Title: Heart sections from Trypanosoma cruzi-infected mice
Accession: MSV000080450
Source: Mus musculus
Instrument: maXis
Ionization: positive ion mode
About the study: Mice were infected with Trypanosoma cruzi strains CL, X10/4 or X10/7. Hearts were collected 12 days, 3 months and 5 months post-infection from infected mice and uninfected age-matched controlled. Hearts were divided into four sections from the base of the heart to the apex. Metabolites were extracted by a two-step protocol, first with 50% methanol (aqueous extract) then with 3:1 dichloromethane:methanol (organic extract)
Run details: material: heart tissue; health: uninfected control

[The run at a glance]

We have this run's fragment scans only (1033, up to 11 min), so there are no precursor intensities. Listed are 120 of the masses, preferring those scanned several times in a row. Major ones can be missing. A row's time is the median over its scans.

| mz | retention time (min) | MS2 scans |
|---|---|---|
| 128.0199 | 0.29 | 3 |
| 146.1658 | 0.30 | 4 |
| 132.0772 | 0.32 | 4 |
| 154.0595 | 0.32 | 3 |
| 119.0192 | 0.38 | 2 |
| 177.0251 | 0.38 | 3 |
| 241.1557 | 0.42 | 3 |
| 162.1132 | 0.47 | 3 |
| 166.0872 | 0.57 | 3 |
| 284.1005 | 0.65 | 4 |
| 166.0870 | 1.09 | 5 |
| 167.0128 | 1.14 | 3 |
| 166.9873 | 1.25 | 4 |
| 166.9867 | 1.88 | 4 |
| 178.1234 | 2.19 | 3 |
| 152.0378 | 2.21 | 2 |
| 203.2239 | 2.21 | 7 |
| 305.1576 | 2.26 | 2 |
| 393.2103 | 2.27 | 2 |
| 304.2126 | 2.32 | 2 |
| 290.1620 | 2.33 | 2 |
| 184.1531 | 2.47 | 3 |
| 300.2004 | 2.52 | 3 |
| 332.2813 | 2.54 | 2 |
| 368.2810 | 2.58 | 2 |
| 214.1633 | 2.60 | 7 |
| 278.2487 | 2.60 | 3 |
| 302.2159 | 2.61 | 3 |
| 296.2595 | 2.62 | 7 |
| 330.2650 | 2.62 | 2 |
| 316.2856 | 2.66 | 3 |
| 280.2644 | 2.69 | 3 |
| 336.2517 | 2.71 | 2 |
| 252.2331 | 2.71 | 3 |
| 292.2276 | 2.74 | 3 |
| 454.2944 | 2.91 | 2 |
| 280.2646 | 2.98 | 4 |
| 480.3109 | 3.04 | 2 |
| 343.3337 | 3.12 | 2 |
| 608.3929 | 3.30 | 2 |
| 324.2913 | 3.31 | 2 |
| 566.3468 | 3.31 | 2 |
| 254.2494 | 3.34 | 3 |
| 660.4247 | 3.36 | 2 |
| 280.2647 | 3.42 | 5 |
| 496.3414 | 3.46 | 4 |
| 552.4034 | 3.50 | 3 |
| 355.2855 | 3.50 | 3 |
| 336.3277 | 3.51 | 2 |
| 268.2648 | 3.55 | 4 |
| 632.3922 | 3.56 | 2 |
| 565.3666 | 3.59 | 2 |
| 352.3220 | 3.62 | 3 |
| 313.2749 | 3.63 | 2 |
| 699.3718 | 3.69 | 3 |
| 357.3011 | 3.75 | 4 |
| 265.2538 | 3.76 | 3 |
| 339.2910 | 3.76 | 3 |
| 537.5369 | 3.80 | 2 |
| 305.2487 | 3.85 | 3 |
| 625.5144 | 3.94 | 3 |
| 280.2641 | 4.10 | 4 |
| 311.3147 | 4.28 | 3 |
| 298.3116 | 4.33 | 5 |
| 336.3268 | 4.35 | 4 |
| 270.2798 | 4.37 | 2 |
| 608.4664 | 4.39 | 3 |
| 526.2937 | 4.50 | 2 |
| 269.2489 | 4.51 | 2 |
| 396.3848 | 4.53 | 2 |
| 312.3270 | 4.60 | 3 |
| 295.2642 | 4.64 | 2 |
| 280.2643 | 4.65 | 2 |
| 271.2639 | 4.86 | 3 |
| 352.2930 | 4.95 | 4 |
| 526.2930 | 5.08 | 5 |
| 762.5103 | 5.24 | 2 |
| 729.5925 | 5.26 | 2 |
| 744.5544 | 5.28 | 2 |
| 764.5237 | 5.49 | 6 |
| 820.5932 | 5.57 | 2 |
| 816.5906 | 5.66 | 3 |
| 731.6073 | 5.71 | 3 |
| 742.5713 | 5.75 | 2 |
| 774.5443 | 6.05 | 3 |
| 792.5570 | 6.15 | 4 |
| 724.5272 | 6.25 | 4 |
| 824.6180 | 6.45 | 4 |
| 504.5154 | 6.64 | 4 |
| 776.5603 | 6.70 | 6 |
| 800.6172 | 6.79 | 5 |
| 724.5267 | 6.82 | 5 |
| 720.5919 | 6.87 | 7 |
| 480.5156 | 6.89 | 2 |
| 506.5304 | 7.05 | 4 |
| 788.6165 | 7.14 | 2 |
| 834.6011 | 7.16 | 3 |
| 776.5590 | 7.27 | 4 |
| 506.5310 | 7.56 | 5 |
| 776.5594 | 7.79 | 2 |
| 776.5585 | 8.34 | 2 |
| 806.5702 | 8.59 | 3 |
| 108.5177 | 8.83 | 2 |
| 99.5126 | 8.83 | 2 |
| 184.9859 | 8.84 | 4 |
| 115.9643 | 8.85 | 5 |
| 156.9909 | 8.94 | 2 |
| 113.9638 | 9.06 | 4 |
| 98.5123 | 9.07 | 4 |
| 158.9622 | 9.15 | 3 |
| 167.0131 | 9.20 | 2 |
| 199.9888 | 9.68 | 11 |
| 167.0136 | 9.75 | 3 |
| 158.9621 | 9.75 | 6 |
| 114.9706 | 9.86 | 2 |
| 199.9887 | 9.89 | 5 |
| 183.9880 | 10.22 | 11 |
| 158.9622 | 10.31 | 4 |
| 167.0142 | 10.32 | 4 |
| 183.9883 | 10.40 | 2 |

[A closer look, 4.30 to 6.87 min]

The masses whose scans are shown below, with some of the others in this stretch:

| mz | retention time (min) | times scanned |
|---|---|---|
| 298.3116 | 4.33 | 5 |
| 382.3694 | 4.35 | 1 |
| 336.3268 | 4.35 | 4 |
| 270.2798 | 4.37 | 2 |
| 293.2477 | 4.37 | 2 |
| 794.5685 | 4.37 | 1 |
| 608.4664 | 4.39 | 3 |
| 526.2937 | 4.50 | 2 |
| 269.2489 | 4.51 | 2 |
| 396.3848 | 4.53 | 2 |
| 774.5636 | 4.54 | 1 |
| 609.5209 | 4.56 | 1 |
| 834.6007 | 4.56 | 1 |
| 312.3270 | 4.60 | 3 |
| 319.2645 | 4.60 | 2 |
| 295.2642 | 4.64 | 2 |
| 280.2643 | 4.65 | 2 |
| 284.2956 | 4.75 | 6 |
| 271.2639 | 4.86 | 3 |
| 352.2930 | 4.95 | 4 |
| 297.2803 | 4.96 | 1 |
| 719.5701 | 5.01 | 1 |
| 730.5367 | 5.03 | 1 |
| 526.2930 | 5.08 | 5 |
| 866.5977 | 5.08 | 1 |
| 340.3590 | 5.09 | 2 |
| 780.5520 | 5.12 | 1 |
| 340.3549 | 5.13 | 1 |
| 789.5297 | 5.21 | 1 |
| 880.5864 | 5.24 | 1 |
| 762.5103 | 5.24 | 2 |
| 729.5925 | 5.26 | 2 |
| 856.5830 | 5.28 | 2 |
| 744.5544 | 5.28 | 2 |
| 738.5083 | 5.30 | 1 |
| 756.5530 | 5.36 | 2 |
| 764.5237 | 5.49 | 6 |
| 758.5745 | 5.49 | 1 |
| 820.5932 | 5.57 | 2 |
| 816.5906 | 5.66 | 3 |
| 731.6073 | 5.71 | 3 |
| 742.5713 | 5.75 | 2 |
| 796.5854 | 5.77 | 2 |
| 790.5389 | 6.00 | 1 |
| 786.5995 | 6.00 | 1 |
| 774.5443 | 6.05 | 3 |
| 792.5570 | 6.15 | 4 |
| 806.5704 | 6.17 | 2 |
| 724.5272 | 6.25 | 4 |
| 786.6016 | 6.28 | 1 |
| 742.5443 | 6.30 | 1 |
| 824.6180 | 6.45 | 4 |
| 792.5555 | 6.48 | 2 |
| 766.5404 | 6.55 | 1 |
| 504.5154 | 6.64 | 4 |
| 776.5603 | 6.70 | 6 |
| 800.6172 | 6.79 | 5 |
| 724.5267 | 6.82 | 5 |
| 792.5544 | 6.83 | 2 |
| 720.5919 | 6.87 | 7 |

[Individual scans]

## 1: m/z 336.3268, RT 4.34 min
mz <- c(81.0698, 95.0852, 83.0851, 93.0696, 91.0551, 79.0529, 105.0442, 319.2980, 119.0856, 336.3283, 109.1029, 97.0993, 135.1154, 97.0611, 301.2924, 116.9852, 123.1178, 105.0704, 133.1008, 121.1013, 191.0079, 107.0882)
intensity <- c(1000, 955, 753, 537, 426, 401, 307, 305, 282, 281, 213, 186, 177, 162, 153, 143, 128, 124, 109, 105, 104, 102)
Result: Tentative composition C22H42NO+.
Peak assignments:
336.3283 C22H42NO+ (precursor)
319.2980 C22H39O+ (loss of NH3)
301.2924 C22H37+ (loss of H2O + NH3)
135.1154 C10H15+
133.1008 C10H13+
123.1178 C9H15+
121.1013 C9H13+
119.0856 C9H11+
109.1029 C8H13+
105.0704 C8H9+
95.0852 C7H11+
93.0696 C7H9+
91.0551 C7H7+
83.0851 C6H11+
81.0698 C6H9+
79.0529 C6H7+

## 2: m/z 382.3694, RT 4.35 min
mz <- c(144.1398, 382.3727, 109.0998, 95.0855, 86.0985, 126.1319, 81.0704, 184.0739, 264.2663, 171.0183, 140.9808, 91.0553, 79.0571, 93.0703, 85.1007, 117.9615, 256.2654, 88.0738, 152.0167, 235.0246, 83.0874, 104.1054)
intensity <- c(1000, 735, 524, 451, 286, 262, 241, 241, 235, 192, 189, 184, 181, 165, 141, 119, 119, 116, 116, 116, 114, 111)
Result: Tentative composition C24H48NO2+.
Peak assignments:
264.2663 C18H34N+
256.2654 C16H34NO+
144.1398 C8H18NO+
109.0998 C8H13+
104.1054 C5H14NO+
95.0855 C7H11+
93.0703 C7H9+
91.0553 C7H7+
85.1007 C6H13+
83.0874 C6H11+
81.0704 C6H9+

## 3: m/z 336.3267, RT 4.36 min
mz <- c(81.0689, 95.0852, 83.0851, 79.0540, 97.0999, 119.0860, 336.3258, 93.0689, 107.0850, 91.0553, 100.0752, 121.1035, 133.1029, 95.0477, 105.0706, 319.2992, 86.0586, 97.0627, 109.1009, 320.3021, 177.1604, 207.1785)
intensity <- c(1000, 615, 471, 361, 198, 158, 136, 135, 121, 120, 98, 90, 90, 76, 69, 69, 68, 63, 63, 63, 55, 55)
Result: Tentative composition C22H42NO+.
Peak assignments:
336.3258 C22H42NO+ (precursor)
319.2992 C22H39O+ (loss of NH3)
133.1029 C10H13+
119.0860 C9H11+
109.1009 C8H13+
107.0850 C8H11+
105.0706 C8H9+
100.0752 C5H10NO+
97.0999 C7H13+
95.0852 C7H11+
95.0477 C6H7O+
93.0689 C7H9+
91.0553 C7H7+
86.0586 C4H8NO+
83.0851 C6H11+
81.0689 C6H9+
79.0540 C6H7+

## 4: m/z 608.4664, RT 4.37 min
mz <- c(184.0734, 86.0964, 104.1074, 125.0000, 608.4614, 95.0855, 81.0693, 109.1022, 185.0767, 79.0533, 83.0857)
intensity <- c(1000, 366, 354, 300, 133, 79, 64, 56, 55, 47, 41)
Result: lysophosphatidylcholine; LPC 24:0; C32H66NO7P; [M+H]+.
Peak assignments:
608.4614 C32H67NO7P+ (precursor)
109.1022 C8H13+
104.1074 C5H14NO+
95.0855 C7H11+
86.0964 C5H12N+
83.0857 C6H11+
81.0693 C6H9+
79.0533 C6H7+

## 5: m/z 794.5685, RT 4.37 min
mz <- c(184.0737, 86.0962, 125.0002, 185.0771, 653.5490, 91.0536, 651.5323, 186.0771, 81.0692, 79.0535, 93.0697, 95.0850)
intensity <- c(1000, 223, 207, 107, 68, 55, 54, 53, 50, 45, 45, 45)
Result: The ion is C45H81NO8P+. Class: Glycerophospholipids.
Peak assignments:
95.0850 C7H11+
93.0697 C7H9+
91.0536 C7H7+
86.0962 C5H12N+
81.0692 C6H9+
79.0535 C6H7+

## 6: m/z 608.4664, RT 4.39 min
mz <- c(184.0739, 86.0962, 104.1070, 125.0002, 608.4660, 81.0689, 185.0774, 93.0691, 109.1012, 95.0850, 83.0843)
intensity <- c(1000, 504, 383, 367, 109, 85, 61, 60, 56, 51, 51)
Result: Lipid: LPC 24:0 (C32H66NO7P, [M+H]+). Branching and the place of the chain on the backbone are not determined.
Peak assignments:
608.4660 C32H67NO7P+ (precursor)
109.1012 C8H13+
104.1070 C5H14NO+
95.0850 C7H11+
93.0691 C7H9+
86.0962 C5H12N+
83.0843 C6H11+
81.0689 C6H9+

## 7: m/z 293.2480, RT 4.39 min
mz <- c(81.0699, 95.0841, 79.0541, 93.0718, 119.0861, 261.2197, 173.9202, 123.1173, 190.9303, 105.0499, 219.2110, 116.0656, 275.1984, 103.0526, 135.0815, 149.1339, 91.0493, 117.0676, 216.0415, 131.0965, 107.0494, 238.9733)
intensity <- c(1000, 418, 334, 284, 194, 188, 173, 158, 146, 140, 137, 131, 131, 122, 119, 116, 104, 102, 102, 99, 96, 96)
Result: C19H33O2+; most likely C19H32O2 as [M+H]+. No structure assigned.
Peak assignments:
261.2197 C18H29O+ (loss of CH4O)
219.2110 C16H27+ (loss of C3H6O2)
149.1339 C11H17+
135.0815 C9H11O+
123.1173 C9H15+
119.0861 C9H11+
107.0494 C7H7O+
103.0526 C8H7+
95.0841 C7H11+
81.0699 C6H9+
79.0541 C6H7+

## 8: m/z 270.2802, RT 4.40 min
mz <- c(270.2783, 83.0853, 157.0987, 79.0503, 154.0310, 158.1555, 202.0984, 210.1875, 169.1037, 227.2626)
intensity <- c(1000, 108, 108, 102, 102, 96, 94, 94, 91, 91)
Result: Tentative composition C17H36NO+.

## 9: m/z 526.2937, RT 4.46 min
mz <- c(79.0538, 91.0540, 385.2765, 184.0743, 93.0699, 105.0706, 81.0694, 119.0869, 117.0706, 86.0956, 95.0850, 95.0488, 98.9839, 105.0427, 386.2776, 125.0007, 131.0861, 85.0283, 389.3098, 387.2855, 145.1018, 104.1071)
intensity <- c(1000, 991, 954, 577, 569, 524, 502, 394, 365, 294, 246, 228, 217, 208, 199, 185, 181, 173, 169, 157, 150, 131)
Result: Tentative composition C27H45NO7P+.
Peak assignments:
385.2765 C25H37O3+
145.1018 C11H13+
131.0861 C10H11+
119.0869 C9H11+
117.0706 C9H9+
105.0706 C8H9+
104.1071 C5H14NO+
98.9839 H4O4P+
95.0850 C7H11+
95.0488 C6H7O+
93.0699 C7H9+
91.0540 C7H7+
86.0956 C5H12N+
85.0283 C4H5O2+
81.0694 C6H9+
79.0538 C6H7+

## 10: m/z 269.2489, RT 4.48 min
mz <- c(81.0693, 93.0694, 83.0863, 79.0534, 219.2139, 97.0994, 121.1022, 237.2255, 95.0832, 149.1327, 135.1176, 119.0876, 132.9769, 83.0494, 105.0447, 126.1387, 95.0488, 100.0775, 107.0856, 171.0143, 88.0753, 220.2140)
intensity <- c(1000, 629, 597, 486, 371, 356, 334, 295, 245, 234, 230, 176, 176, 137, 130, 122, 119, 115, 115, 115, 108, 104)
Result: C17H33O2+; most likely C17H32O2 as [M+H]+. No structure assigned.
Peak assignments:
135.1176 C10H15+
121.1022 C9H13+
107.0856 C8H11+
97.0994 C7H13+
95.0488 C6H7O+
93.0694 C7H9+
83.0863 C6H11+
83.0494 C5H7O+
81.0693 C6H9+
79.0534 C6H7+

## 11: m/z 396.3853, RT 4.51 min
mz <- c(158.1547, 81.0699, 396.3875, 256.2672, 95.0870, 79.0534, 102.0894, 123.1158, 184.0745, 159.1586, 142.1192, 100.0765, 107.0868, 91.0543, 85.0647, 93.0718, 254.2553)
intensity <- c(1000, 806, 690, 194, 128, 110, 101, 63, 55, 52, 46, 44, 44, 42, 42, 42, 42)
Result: Tentative composition C25H50NO2+.
Peak assignments:
396.3875 C25H50NO2+ (precursor)
158.1547 C9H20NO+
123.1158 C9H15+
107.0868 C8H11+
100.0765 C5H10NO+
95.0870 C7H11+
91.0543 C7H7+
85.0647 C5H9O+
81.0699 C6H9+
79.0534 C6H7+

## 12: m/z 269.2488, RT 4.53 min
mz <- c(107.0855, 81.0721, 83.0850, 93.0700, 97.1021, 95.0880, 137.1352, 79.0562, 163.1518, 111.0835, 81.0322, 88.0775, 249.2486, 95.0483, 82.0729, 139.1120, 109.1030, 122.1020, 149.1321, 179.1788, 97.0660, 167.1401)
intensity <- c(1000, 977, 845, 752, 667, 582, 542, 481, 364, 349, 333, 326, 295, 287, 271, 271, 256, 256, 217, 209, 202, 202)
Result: The ion is C17H33O2+. Some main peaks are unassigned, so the spectrum may be mixed.

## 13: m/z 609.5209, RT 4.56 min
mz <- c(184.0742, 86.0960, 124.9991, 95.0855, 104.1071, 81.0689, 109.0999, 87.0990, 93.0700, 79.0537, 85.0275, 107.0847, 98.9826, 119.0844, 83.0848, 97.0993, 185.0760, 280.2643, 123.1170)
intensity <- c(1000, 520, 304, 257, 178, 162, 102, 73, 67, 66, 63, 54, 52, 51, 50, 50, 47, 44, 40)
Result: By mass alone: 104.1071 C5H14NO+, 86.0960 C5H12N+, 83.0848 C6H11+. Formula: undetermined. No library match.

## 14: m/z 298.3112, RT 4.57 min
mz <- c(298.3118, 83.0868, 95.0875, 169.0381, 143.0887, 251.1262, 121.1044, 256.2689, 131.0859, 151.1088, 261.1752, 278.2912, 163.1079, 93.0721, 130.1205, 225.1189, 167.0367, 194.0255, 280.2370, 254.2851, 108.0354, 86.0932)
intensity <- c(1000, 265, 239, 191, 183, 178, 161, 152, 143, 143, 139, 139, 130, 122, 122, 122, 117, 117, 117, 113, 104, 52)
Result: Tentative composition C19H40NO+. Some main peaks are unassigned, so the spectrum may be mixed.

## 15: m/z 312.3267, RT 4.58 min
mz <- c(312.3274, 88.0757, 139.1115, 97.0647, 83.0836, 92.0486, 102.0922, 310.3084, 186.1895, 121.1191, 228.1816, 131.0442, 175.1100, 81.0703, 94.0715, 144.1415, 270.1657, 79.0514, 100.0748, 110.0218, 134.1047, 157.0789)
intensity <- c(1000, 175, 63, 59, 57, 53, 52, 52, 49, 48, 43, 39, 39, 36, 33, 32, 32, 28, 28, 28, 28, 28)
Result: Tentative composition C20H42NO+.

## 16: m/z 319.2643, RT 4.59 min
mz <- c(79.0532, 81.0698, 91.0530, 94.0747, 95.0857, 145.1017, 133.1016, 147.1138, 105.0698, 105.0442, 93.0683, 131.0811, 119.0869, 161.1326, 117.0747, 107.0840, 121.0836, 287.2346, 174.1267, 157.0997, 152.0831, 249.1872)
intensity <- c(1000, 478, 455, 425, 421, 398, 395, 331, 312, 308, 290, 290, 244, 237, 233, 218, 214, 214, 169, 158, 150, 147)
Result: Tentative composition C21H35O2+.
Peak assignments:
287.2346 C20H31O+ (loss of CH4O)
249.1872 C16H25O2+ (loss of C5H10)
161.1326 C12H17+
157.0997 C12H13+
145.1017 C11H13+
133.1016 C10H13+
119.0869 C9H11+
107.0840 C8H11+
105.0698 C8H9+
95.0857 C7H11+
93.0683 C7H9+
91.0530 C7H7+
81.0698 C6H9+
79.0532 C6H7+
Chance of each structure for C21H34O2 [M+H]+:
CCC12CCC(=O)CC1CCC1C3CCC(OC)C3(C)CCC12: 0.14
3alpha-hydroxy-5alpha-pregnan-20-one, CC(=O)C1CCC2C3CCC4CC(O)CCC4(C)C3CCC12C: 0.13
Methasterone, CC1CC2(C)C(CCC3C2CCC2(C)C3CCC2(C)O)CC1=O: 0.05
COC1(C)CCC2C3CCC4CC(=O)CCC4(C)C3CCC21C: 0.05
something else: 0.63

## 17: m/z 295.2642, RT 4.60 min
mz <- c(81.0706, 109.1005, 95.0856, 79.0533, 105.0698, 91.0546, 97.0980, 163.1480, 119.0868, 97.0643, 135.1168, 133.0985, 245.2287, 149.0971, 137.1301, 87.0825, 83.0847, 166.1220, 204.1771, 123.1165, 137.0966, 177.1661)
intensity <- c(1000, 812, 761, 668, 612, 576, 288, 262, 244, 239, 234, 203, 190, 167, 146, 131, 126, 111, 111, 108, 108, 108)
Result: The ion is C19H35O2+.
Peak assignments:
245.2287 C18H29+
163.1480 C12H19+
149.0971 C10H13O+
137.0966 C9H13O+
135.1168 C10H15+
123.1165 C9H15+
119.0868 C9H11+
109.1005 C8H13+
105.0698 C8H9+
97.0643 C6H9O+
95.0856 C7H11+
91.0546 C7H7+
83.0847 C6H11+
81.0706 C6H9+
79.0533 C6H7+

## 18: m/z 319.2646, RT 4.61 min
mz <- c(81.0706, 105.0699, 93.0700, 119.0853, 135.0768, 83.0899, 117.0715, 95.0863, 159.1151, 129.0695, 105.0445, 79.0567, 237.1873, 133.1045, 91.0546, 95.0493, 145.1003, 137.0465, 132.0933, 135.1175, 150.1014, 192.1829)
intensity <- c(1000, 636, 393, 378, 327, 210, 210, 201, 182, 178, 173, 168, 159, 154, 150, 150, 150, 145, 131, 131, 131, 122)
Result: Tentative composition C21H35O2+.
Peak assignments:
237.1873 C15H25O2+ (loss of C6H10)
159.1151 C12H15+
145.1003 C11H13+
135.1175 C10H15+
129.0695 C10H9+
119.0853 C9H11+
117.0715 C9H9+
105.0699 C8H9+
95.0863 C7H11+
95.0493 C6H7O+
93.0700 C7H9+
91.0546 C7H7+
81.0706 C6H9+
Chance of each structure for C21H34O2 [M+H]+:
3alpha-hydroxy-5alpha-pregnan-20-one, CC(=O)C1CCC2C3CCC4CC(O)CCC4(C)C3CCC12C: 0.25
Methasterone, CC1CC2(C)C(CCC3C2CCC2(C)C3CCC2(C)O)CC1=O: 0.04
something else: 0.71

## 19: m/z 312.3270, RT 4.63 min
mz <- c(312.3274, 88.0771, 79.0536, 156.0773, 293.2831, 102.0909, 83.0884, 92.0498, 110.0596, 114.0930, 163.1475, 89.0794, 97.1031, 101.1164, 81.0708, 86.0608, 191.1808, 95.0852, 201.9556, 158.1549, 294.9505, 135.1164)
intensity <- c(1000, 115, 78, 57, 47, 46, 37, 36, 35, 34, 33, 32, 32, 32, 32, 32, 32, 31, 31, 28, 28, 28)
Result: Tentative composition C20H42NO+. A better scan would help confirm this.

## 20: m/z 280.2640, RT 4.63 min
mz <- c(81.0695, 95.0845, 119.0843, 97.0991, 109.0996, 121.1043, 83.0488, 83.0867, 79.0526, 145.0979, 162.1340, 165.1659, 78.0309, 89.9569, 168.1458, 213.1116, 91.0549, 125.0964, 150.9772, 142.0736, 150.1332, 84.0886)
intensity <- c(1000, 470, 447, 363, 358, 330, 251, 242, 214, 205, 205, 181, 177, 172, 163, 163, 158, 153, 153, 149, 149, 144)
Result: The ion is C18H34NO+.
Peak assignments:
125.0964 C8H13O+
119.0843 C9H11+
109.0996 C8H13+
95.0845 C7H11+
91.0549 C7H7+
83.0867 C6H11+
83.0488 C5H7O+
81.0695 C6H9+
79.0526 C6H7+

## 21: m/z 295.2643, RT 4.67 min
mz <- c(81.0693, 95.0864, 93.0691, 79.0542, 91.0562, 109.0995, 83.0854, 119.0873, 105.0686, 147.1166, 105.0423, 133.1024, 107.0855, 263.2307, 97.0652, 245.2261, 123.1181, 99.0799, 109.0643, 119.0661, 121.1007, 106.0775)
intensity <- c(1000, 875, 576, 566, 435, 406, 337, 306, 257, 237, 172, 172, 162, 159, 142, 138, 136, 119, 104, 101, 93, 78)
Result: The ion is C19H35O2+.
Peak assignments:
245.2261 C18H29+
147.1166 C11H15+
133.1024 C10H13+
123.1181 C9H15+
121.1007 C9H13+
119.0873 C9H11+
109.0995 C8H13+
109.0643 C7H9O+
107.0855 C8H11+
105.0686 C8H9+
99.0799 C6H11O+
97.0652 C6H9O+
95.0864 C7H11+
93.0691 C7H9+
83.0854 C6H11+
81.0693 C6H9+
79.0542 C6H7+

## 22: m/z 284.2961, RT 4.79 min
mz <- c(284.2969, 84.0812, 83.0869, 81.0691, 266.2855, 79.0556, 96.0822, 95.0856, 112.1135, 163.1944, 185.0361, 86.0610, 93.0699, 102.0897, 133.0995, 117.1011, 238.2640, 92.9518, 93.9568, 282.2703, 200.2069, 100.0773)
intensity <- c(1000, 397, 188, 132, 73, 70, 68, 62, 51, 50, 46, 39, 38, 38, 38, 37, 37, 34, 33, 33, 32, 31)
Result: C18H38NO+; most likely C18H37NO as [M+H]+. No structure assigned.
Peak assignments:
284.2969 C18H38NO+ (precursor)
266.2855 C18H36N+ (loss of H2O)
112.1135 C7H14N+
102.0897 C5H12NO+
100.0773 C5H10NO+
96.0822 C6H10N+
95.0856 C7H11+
93.0699 C7H9+
86.0610 C4H8NO+
84.0812 C5H10N+
83.0869 C6H11+
81.0691 C6H9+
79.0556 C6H7+

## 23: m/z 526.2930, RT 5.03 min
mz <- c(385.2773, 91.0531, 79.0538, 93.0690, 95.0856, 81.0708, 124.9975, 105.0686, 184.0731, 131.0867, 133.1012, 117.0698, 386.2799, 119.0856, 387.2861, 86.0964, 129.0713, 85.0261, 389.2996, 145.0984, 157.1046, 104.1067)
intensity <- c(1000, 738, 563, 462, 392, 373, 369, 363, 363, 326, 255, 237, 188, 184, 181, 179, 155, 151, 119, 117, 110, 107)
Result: The ion is C27H45NO7P+. Class: Glycerophospholipids.
Peak assignments:
387.2861 C25H39O3+
385.2773 C25H37O3+
133.1012 C10H13+
131.0867 C10H11+
129.0713 C10H9+
119.0856 C9H11+
117.0698 C9H9+
105.0686 C8H9+
104.1067 C5H14NO+
95.0856 C7H11+
93.0690 C7H9+
91.0531 C7H7+
86.0964 C5H12N+
81.0708 C6H9+
79.0538 C6H7+

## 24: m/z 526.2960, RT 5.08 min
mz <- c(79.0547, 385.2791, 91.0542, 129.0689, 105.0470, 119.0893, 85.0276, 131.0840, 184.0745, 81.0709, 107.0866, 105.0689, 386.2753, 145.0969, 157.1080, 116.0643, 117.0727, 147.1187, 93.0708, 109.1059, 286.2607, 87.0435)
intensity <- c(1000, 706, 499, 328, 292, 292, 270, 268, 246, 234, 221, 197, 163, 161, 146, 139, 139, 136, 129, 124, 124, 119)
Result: The ion is C27H45NO7P+. Class: Glycerophospholipids.
Peak assignments:
147.1187 C11H15+
131.0840 C10H11+
129.0689 C10H9+
107.0866 C8H11+
105.0689 C8H9+
93.0708 C7H9+
91.0542 C7H7+
87.0435 C4H7O2+
85.0276 C4H5O2+
81.0709 C6H9+
79.0547 C6H7+

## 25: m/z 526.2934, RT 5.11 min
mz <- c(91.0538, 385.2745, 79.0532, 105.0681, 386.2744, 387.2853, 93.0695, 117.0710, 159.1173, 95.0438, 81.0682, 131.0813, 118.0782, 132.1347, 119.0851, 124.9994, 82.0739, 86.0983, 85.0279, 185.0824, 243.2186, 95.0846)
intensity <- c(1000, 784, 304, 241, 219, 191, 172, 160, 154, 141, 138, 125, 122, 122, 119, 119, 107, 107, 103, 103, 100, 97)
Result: The ion is C27H45NO7P+. Class: Glycerophospholipids.
Peak assignments:
385.2745 C25H37O3+
185.0824 C9H13O4+
159.1173 C12H15+
119.0851 C9H11+
117.0710 C9H9+
105.0681 C8H9+
95.0846 C7H11+
93.0695 C7H9+
91.0538 C7H7+
85.0279 C4H5O2+
81.0682 C6H9+
79.0532 C6H7+

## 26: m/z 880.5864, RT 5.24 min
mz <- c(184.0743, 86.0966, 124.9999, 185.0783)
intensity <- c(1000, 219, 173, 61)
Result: phosphatidylcholine; PC 44:11; C52H82NO8P; [M+H]+.
Peak assignments:
86.0966 C5H12N+

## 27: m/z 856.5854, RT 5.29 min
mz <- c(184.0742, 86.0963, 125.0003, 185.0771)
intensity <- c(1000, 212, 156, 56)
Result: [M+H]+ of PC 42:9, C50H82NO8P (rule-based lipid annotation). Sum composition; the individual chains are not resolved.
Peak assignments:
86.0963 C5H12N+

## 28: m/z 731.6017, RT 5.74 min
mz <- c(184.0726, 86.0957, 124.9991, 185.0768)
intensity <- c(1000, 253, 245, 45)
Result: The ion is C41H84N2O6P+.
Peak assignments:
86.0957 C5H12N+

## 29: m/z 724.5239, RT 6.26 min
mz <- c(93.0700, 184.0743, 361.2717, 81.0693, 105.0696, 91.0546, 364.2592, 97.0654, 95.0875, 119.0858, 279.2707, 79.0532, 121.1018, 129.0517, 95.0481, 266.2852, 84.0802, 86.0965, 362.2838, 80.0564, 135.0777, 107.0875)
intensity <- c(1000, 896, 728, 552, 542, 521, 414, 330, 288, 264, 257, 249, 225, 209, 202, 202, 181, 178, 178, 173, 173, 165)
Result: C41H75NO7P+; most likely C41H74NO7P as [M+H]+. No structure assigned. Class: Glycerophospholipids.
Peak assignments:
364.2592 C18H39NO4P+
361.2717 C23H37O3+
279.2707 C19H35O+
266.2852 C18H36N+
121.1018 C9H13+
119.0858 C9H11+
105.0696 C8H9+
97.0654 C6H9O+
95.0481 C6H7O+
93.0700 C7H9+
91.0546 C7H7+
86.0965 C5H12N+
84.0802 C5H10N+
81.0693 C6H9+
79.0532 C6H7+

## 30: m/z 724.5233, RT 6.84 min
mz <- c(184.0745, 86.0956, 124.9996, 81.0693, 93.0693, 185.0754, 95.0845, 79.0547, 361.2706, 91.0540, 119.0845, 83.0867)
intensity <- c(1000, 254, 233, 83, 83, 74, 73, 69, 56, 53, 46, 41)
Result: Tentative composition C41H75NO7P+.
Peak assignments:
361.2706 C23H37O3+
119.0845 C9H11+
95.0845 C7H11+
93.0693 C7H9+
91.0540 C7H7+
86.0956 C5H12N+
83.0867 C6H11+
81.0693 C6H9+
79.0547 C6H7+

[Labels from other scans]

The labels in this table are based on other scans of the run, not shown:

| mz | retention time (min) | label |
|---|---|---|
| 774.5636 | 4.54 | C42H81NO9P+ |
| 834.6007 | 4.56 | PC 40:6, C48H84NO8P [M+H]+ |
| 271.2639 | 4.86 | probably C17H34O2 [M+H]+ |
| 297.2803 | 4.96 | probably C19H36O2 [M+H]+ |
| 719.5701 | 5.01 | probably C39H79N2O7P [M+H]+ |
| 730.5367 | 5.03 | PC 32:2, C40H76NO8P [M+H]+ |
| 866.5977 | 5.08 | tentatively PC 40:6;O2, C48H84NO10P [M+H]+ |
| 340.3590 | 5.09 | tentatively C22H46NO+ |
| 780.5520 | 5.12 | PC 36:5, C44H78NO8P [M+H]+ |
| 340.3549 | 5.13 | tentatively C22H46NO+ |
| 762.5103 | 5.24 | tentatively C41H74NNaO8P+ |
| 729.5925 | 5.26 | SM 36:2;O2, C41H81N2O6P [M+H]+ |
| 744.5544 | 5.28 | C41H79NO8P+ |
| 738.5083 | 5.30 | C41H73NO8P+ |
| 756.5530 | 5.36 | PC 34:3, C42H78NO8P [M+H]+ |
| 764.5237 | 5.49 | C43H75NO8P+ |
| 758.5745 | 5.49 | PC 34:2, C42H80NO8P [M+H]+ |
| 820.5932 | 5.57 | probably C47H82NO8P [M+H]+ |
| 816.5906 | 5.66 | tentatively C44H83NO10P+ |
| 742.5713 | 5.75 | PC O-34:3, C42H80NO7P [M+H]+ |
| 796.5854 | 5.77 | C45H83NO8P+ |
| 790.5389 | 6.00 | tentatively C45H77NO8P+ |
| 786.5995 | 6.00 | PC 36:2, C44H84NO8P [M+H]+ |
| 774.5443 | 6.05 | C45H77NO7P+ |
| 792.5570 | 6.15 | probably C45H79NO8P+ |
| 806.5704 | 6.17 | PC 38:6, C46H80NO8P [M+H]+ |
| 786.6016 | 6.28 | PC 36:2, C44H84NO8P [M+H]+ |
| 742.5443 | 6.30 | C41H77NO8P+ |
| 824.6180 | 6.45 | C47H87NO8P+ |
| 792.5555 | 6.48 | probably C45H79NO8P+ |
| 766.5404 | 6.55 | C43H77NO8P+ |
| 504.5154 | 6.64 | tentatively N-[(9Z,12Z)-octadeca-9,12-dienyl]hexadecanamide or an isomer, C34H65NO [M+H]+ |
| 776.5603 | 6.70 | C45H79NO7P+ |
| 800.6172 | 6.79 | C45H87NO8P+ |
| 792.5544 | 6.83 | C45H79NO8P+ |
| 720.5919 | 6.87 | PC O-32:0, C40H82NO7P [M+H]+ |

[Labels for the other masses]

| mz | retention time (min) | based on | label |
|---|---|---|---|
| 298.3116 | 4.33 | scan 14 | tentatively C19H40NO+ (the spectrum may be mixed) |
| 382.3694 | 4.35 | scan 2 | tentatively C24H48NO2+ |
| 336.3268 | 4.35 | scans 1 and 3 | tentatively C22H42NO+ |
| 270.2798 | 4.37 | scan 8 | tentatively C17H36NO+ |
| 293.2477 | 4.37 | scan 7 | probably C19H32O2 [M+H]+ |
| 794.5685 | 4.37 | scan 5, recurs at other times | C45H81NO8P+ (perhaps background, or a peak's tail) |
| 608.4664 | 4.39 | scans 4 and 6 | LPC 24:0, C32H66NO7P [M+H]+ |
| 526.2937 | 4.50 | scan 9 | tentatively C27H45NO7P+ |
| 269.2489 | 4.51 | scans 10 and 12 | probably C17H32O2 [M+H]+ |
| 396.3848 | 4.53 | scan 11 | tentatively C25H50NO2+ |
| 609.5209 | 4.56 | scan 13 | unknown |
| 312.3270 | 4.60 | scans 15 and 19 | tentatively C20H42NO+ |
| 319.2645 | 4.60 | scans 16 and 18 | tentatively C21H35O2+ |
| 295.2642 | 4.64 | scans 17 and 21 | C19H35O2+ |
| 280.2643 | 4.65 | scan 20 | C18H34NO+ |
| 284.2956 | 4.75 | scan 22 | probably C18H37NO [M+H]+ |
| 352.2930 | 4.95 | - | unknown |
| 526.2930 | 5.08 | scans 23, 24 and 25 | C27H45NO7P+ |
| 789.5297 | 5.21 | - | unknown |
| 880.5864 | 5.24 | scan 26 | PC 44:11, C52H82NO8P [M+H]+ |
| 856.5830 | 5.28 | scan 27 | PC 42:9, C50H82NO8P [M+H]+ |
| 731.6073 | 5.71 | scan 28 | C41H84N2O6P+ |
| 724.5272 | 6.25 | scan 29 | probably C41H74NO7P [M+H]+ |
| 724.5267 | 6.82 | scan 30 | tentatively C41H75NO7P+ |